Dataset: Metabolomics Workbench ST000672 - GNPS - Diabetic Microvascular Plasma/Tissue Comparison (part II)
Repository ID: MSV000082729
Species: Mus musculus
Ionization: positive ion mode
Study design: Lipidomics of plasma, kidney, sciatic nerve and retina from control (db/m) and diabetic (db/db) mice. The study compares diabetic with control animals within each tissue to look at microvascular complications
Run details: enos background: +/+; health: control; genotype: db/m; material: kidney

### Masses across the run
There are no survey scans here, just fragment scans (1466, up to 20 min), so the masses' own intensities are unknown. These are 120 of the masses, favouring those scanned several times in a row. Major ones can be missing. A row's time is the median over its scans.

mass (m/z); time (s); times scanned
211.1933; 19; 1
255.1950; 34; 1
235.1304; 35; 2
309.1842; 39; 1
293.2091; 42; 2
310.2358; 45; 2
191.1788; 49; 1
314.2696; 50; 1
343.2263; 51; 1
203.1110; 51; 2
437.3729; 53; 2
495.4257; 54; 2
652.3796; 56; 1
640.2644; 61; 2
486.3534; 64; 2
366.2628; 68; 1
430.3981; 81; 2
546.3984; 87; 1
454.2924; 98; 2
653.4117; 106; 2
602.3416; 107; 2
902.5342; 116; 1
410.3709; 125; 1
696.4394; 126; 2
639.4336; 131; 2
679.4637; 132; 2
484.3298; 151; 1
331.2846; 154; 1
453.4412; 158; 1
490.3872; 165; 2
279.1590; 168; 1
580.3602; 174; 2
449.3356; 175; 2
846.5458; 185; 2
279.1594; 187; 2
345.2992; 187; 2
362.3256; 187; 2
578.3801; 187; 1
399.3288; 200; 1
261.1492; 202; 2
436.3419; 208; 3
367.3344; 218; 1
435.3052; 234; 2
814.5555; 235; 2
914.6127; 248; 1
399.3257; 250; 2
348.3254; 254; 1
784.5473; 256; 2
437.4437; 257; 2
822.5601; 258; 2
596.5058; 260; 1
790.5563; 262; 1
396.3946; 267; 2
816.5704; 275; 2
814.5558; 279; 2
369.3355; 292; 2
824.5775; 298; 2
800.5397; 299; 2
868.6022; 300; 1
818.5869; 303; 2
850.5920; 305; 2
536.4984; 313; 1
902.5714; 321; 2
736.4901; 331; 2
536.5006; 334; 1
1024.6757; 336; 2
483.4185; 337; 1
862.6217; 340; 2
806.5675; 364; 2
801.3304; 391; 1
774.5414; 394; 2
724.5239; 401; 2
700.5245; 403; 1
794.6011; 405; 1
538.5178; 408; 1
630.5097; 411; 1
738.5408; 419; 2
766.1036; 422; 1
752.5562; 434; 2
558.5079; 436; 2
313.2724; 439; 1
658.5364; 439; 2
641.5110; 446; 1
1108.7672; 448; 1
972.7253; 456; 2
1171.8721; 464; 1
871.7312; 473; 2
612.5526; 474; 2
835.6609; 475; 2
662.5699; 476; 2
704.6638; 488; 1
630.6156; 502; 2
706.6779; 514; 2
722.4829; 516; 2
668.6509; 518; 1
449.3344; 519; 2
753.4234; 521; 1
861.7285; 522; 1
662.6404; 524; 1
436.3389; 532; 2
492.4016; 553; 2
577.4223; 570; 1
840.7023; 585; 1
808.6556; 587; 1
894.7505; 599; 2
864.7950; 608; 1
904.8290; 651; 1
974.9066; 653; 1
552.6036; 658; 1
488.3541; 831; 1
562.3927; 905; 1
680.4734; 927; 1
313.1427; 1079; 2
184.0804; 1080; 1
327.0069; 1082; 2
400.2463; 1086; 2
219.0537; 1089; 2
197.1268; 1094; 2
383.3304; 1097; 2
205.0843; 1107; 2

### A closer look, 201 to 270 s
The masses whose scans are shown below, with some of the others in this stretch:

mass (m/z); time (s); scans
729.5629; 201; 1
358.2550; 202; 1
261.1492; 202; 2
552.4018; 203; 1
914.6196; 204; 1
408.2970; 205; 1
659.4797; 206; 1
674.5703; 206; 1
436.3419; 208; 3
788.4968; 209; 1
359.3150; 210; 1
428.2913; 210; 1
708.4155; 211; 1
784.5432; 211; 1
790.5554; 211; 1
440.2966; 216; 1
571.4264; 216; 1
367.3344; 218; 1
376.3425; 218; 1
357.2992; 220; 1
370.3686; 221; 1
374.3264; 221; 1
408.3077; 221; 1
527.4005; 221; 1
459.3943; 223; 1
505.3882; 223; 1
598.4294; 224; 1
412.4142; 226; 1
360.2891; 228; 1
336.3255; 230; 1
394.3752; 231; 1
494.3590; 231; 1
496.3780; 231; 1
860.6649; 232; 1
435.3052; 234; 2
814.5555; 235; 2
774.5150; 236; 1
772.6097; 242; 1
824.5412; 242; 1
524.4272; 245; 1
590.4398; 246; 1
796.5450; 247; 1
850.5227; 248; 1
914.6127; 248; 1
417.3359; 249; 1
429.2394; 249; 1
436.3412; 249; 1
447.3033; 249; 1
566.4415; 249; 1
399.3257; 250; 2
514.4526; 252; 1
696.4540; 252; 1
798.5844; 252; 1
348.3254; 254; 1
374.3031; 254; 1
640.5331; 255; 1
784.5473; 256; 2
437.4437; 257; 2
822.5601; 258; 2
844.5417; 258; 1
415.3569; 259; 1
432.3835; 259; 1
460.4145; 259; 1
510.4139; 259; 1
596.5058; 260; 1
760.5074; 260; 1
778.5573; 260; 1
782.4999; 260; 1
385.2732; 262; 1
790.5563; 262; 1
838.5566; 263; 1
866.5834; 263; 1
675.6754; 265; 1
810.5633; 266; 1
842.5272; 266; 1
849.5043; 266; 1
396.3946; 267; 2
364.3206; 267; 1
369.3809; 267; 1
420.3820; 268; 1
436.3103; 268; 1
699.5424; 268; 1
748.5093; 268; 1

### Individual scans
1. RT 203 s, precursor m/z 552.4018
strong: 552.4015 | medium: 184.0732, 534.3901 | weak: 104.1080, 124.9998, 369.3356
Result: [M+H]+ of LPC 20:0, C28H58NO7P (rule-based lipid annotation).
Assigned peaks: 552.4015 C28H59NO7P+ (precursor) | 534.3901 C28H57NO6P+ loss of H2O | 369.3356 C23H45O3+ | 124.9998 C2H6O4P+ | 104.1080 C5H14NO+

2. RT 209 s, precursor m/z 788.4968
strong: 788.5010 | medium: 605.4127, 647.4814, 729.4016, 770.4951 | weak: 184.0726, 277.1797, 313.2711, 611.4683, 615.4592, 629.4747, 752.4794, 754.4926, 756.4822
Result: Neutral losses: 2 H2O to 752.4794, C2H8NO4P to 647.4814.

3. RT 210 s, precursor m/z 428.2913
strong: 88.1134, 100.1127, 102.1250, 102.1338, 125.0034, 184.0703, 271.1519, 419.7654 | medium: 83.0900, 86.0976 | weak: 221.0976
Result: By mass alone: 100.1127 C6H14N+, 86.0976 C5H12N+.

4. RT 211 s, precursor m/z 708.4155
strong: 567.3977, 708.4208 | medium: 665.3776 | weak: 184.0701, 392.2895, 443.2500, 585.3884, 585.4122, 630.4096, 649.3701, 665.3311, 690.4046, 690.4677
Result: Neutral losses: C2H8NO4P to 567.3977.

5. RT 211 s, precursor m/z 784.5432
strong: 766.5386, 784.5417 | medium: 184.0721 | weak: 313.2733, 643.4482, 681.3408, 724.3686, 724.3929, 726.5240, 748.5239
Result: Neutral losses: H2O to 766.5386, 2 H2O to 748.5239.

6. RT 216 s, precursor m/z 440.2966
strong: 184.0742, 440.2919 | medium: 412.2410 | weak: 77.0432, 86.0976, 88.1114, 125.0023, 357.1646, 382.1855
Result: By mass alone: 88.1114 C5H14N+, 86.0976 C5H12N+.

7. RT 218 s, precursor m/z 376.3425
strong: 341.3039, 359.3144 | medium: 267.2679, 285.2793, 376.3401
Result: C21H46NO4+; most likely C21H42O4 as [M+NH4]+. No structure assigned. Class: Glycerolipids.
Assigned peaks: 376.3401 C21H46NO4+ (precursor) | 359.3144 C21H43O4+ loss of NH3 | 341.3039 C21H41O3+ loss of H2O + NH3 | 285.2793 C18H37O2+ loss of C3H9NO2 | 267.2679 C18H35O+

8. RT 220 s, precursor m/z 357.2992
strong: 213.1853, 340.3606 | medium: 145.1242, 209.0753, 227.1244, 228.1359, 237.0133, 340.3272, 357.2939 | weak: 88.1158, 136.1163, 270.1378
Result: C21H41O4+; most likely C21H40O4 as [M+H]+. No structure assigned. Class: Fatty Acyls.
Assigned peaks: 213.1853 C13H25O2+

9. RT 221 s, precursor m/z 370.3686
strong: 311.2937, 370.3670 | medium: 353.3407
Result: Ion formula C23H48NO2+; adduct and structure open.
Assigned peaks: 370.3670 C23H48NO2+ (precursor) | 353.3407 C23H45O2+ loss of NH3 | 311.2937 C20H39O2+ loss of C3H9N

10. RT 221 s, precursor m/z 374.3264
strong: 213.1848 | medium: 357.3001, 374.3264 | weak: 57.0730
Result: Comes out with scan 8, and the two masses fit one molecule, C21H40O4, as [M+H]+ there and [M+NH4]+ here. So this ion is probably C21H44NO4+.
Assigned peaks: 374.3264 C21H44NO4+ (precursor) | 357.3001 C21H41O4+ loss of NH3 | 213.1848 C13H25O2+
Possible structures for C21H40O4 [M+NH4]+ (probability): CCCCC(CC)C(=O)OCC(C)(C)COC(=O)C(CC)CCCC (41%) | 5-(2-ethylhexanoyloxy)pentyl 2-ethylhexanoate, CCCCC(CC)C(=O)OCCCCCOC(=O)C(CC)CCCC (12%) | [4-(2-ethylhexanoyloxy)-3-methylbutyl] 2-ethylhexanoate, CCCCC(CC)C(=O)OCCC(C)COC(=O)C(CC)CCCC (5%) | 1-(2-ethylhexanoyloxy)pentyl 2-ethylhexanoate, CCCCC(OC(=O)C(CC)CCCC)OC(=O)C(CC)CCCC (4%) | something else (38%)

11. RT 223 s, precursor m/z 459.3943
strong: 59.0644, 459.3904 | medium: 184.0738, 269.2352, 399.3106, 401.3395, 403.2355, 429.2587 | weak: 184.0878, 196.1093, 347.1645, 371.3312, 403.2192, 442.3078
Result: Unknown.

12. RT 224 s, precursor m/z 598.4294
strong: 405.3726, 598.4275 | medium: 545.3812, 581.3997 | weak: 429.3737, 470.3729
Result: C33H60NO8+; most likely C33H56O8 as [M+NH4]+. No structure assigned.
Assigned peaks: 598.4275 C33H60NO8+ (precursor) | 545.3812 C33H53O6+ loss of 2 H2O + NH3 | 429.3737 C29H49O2+ | 405.3726 C27H49O2+
Possible structures for C33H56O8 [M+NH4]+ (probability): CCCCCCCCCCCCCCCCCCCCCc1cc(O)cc(OC2OC(C(=O)O)C(O)C(O)C2O)c1 (in silico) (21%) | something else (79%)

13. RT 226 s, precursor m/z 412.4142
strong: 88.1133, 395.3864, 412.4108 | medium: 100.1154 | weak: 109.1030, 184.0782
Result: Ion formula C26H54NO2+; adduct and structure open. Class: Fatty Acyls. This scan alone may not settle the call.
Assigned peaks: 412.4108 C26H54NO2+ (precursor) | 395.3864 C26H51O2+ loss of NH3

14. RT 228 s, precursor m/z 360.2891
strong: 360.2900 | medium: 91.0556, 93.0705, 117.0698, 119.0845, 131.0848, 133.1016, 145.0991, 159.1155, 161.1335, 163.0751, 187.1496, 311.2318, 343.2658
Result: Ion formula C23H38NO2+; adduct and structure open.
Assigned peaks: 360.2900 C23H38NO2+ (precursor) | 343.2658 C23H35O2+ loss of NH3 | 187.1496 C14H19+ | 163.0751 C10H11O2+ | 161.1335 C12H17+ | 133.1016 C10H13+ | 131.0848 C10H11+ | 119.0845 C9H11+ | 117.0698 C9H9+ | 93.0705 C7H9+

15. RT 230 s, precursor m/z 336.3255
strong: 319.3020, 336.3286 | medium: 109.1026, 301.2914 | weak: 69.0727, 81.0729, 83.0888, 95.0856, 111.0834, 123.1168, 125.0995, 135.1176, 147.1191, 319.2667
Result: Ion formula C22H42NO+; adduct and structure open.
Assigned peaks: 336.3286 C22H42NO+ (precursor) | 319.3020 C22H39O+ loss of NH3 | 301.2914 C22H37+ loss of H2O + NH3 | 135.1176 C10H15+ | 123.1168 C9H15+ | 95.0856 C7H11+

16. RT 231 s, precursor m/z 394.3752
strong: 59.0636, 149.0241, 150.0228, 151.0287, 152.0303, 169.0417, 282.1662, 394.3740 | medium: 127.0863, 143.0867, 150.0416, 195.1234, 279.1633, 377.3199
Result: By mass alone: 143.0867 C11H11+.

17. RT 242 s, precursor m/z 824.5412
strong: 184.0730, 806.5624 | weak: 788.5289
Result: Tentative composition C45H79NO10P+.

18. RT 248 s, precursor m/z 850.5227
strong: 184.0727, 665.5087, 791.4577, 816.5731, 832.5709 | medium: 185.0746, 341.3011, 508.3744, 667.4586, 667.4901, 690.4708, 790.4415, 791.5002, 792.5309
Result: Tentative composition C46H77NO11P+.

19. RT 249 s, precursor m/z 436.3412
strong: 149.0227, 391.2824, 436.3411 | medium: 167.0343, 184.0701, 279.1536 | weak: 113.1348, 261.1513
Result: C26H46NO4+; most likely C26H42O4 as [M+NH4]+. No structure assigned. Class: Benzene and substituted derivatives.
Assigned peaks: 436.3411 C26H46NO4+ (precursor) | 391.2824 C24H39O4+ loss of C2H7N | 167.0343 C8H7O4+ | 149.0227 C8H5O3+

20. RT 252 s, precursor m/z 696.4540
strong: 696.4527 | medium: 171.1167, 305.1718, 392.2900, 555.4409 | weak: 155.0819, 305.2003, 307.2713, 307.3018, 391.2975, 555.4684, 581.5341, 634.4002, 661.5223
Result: PE 33:5, C38H66NO8P, [M+H]+; phosphatidylethanolamine by its class-specific fragments.
Assigned peaks: 696.4527 C38H67NO8P+ (precursor) | 555.4409 C36H59O4+ | 392.2900 C20H43NO4P+ | 391.2975 C21H44O4P+ | 307.3018 C21H39O+ | 171.1167 C13H15+

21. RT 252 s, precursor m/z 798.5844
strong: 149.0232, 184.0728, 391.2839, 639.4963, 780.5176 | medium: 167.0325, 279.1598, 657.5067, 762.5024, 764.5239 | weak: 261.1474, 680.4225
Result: Tentative composition C48H80NO8+. This ion alone may not settle the call.
Assigned peaks: 657.5067 C41H69O6+ | 639.4963 C41H67O5+ | 391.2839 C24H39O4+ | 279.1598 C16H23O4+ | 261.1474 C16H21O3+ | 149.0232 C8H5O3+

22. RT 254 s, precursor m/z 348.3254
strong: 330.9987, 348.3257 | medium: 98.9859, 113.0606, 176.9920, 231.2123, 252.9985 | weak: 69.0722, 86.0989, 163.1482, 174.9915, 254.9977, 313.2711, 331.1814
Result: By mass alone: 163.1482 C12H19+, 113.0606 C6H9O2+.

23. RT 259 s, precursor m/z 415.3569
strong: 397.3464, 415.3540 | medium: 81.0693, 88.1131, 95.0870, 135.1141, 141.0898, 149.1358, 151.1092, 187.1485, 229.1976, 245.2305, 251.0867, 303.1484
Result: Neutral losses: H2O to 397.3464. By mass alone: 88.1131 C5H14N+.

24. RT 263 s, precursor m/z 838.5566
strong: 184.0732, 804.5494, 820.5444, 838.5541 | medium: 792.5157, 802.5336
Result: Tentatively the lipid PC 38:6;O2 (C46H80NO10P, [M+H]+).
Assigned peaks: 838.5541 C46H81NO10P+ (precursor) | 820.5444 C46H79NO9P+ loss of H2O | 802.5336 C46H77NO8P+ loss of 2 H2O | 792.5157 C44H75NO9P+ loss of C2H6O

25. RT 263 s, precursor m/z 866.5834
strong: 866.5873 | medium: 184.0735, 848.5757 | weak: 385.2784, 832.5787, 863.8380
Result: Likely the lipid PC 40:6;O2 (C48H84NO10P, [M+H]+).
Assigned peaks: 866.5873 C48H85NO10P+ (precursor) | 848.5757 C48H83NO9P+ loss of H2O

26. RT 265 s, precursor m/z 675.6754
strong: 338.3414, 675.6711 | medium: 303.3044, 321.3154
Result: Ion formula C44H87N2O2+; adduct and structure open. Class: Fatty Acyls.
Assigned peaks: 675.6711 C44H87N2O2+ (precursor) | 338.3414 C22H44NO+ | 321.3154 C22H41O+ | 303.3044 C22H39+

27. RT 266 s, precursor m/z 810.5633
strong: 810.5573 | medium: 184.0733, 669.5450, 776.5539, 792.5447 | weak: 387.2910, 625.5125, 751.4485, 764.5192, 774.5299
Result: Tentative composition C45H81NO9P+.
Assigned peaks: 810.5573 C45H81NO9P+ (precursor) | 764.5192 C43H75NO8P+ loss of C2H6O | 669.5450 C43H73O5+ | 387.2910 C25H39O3+

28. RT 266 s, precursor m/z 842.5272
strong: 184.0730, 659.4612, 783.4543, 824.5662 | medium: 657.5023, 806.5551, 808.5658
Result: C46H78NNaO9P+; most likely C46H78NO9P as [M+Na]+. No structure assigned. Class: Glycerophospholipids.
Assigned peaks: 783.4543 C43H69NaO9P+ loss of C3H9N

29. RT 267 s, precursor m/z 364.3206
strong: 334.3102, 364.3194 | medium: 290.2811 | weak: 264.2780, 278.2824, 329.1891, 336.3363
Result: Formula candidates: C23H42NO2+, score 0.63. If right, neutral C23H41NO2, [M+H]+. If C23H42NO2+: fragment formulas: 334.3102 C22H40NO+, 278.2824 C19H36N+. Neutral losses: CH2O to 334.3102.

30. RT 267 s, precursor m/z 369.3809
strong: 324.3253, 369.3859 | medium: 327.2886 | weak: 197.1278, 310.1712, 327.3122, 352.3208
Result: Formula candidates: C23H49N2O+, score 0.13. Neutral losses: C2H7N to 324.3253.

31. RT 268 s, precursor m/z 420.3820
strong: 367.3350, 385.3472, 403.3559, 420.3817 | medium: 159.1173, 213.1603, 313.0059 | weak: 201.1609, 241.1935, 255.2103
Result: Tentatively CC(C)CCCC(C)C1CCC2C3CC4OC45CC(O)CCC5(C)C3CCC12C or a related isomer (C27H46O2, [M+NH4]+). Class: Steroids and steroid derivatives.
Assigned peaks: 420.3817 C27H50NO2+ (precursor) | 403.3559 C27H47O2+ loss of NH3 | 385.3472 C27H45O+ loss of H2O + NH3 | 367.3350 C27H43+ loss of 2 H2O + NH3 | 159.1173 C12H15+

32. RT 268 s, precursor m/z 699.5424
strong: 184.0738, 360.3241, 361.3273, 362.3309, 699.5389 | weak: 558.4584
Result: Fragments are those of a sphingomyelin. Mass fits SM 34:3;O2, C39H75N2O6P, as [M+H]+.

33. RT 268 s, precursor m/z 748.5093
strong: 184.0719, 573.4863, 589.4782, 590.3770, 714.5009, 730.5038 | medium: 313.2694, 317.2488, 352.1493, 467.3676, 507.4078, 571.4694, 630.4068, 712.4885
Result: Neutral losses: H2O to 730.5038, 2 H2O to 712.4885.

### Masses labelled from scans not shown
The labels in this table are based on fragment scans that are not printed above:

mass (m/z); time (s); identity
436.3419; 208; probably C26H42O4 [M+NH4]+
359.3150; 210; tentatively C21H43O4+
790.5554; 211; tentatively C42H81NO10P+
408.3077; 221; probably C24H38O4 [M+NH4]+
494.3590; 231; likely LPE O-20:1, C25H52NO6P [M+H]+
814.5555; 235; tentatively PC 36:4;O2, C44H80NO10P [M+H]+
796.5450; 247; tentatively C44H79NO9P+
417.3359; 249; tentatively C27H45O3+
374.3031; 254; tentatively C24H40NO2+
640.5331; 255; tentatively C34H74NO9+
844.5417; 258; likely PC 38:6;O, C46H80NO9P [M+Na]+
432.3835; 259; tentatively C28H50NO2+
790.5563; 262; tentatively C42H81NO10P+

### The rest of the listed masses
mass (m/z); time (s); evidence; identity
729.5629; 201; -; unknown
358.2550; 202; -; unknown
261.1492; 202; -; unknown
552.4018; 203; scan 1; LPC 20:0, C28H58NO7P [M+H]+
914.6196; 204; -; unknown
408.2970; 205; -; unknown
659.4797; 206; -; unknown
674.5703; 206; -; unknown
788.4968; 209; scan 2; unknown
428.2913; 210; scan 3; unknown
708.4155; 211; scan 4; unknown
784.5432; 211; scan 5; unknown
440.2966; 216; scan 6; unknown
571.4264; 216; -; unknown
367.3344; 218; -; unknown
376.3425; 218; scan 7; probably C21H42O4 [M+NH4]+
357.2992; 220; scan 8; probably C21H40O4 [M+H]+
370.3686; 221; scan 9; C23H48NO2+
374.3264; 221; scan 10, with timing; probably [M+NH4]+ of the molecule that gives 357.2992 (C21H40O4)
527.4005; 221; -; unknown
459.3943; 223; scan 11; unknown
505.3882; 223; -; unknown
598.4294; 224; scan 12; probably C33H56O8 [M+NH4]+
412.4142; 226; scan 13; probably C26H54NO2+
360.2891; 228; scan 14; C23H38NO2+
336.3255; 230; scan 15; C22H42NO+
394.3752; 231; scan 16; unknown
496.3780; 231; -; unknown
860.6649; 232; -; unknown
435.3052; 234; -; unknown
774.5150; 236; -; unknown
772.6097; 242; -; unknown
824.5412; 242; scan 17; tentatively C45H79NO10P+
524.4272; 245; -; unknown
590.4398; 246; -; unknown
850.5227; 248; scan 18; tentatively C46H77NO11P+
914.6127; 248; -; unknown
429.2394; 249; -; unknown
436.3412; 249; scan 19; probably C26H42O4 [M+NH4]+
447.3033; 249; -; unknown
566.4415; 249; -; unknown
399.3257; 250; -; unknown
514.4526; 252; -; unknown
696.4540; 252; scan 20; PE 33:5, C38H66NO8P [M+H]+
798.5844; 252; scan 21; tentatively C48H80NO8+
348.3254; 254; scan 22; unknown
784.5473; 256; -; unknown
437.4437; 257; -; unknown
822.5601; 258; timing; probably [M+H]+ of the molecule that gives 844.5417 (likely PC 38:6;O)
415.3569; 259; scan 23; unknown
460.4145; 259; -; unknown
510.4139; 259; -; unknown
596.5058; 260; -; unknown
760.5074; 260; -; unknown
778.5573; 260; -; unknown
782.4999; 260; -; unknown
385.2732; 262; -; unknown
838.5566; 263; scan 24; tentatively PC 38:6;O2, C46H80NO10P [M+H]+
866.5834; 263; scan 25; likely PC 40:6;O2, C48H84NO10P [M+H]+
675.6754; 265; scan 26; C44H87N2O2+
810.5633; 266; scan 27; tentatively C45H81NO9P+
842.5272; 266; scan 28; probably C46H78NO9P [M+Na]+
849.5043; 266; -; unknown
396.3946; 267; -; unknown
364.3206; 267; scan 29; unknown
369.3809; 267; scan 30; unknown
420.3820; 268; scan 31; tentatively CC(C)CCCC(C)C1CCC2C3CC4OC45CC(O)CCC5(C)C3CCC12C or an isomer, C27H46O2 [M+NH4]+
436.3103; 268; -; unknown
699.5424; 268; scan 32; SM 34:3;O2, C39H75N2O6P [M+H]+
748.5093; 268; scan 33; unknown

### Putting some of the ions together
- At 220 s, 2 masses probably come from one molecule, C21H40O4: 357.2992 [M+H]+ and 374.3264 [M+NH4]+.
- At 258 s, 2 masses probably come from one molecule, likely PC 38:6;O (C46H80NO9P): 844.5417 [M+Na]+ and 822.5601 [M+H]+.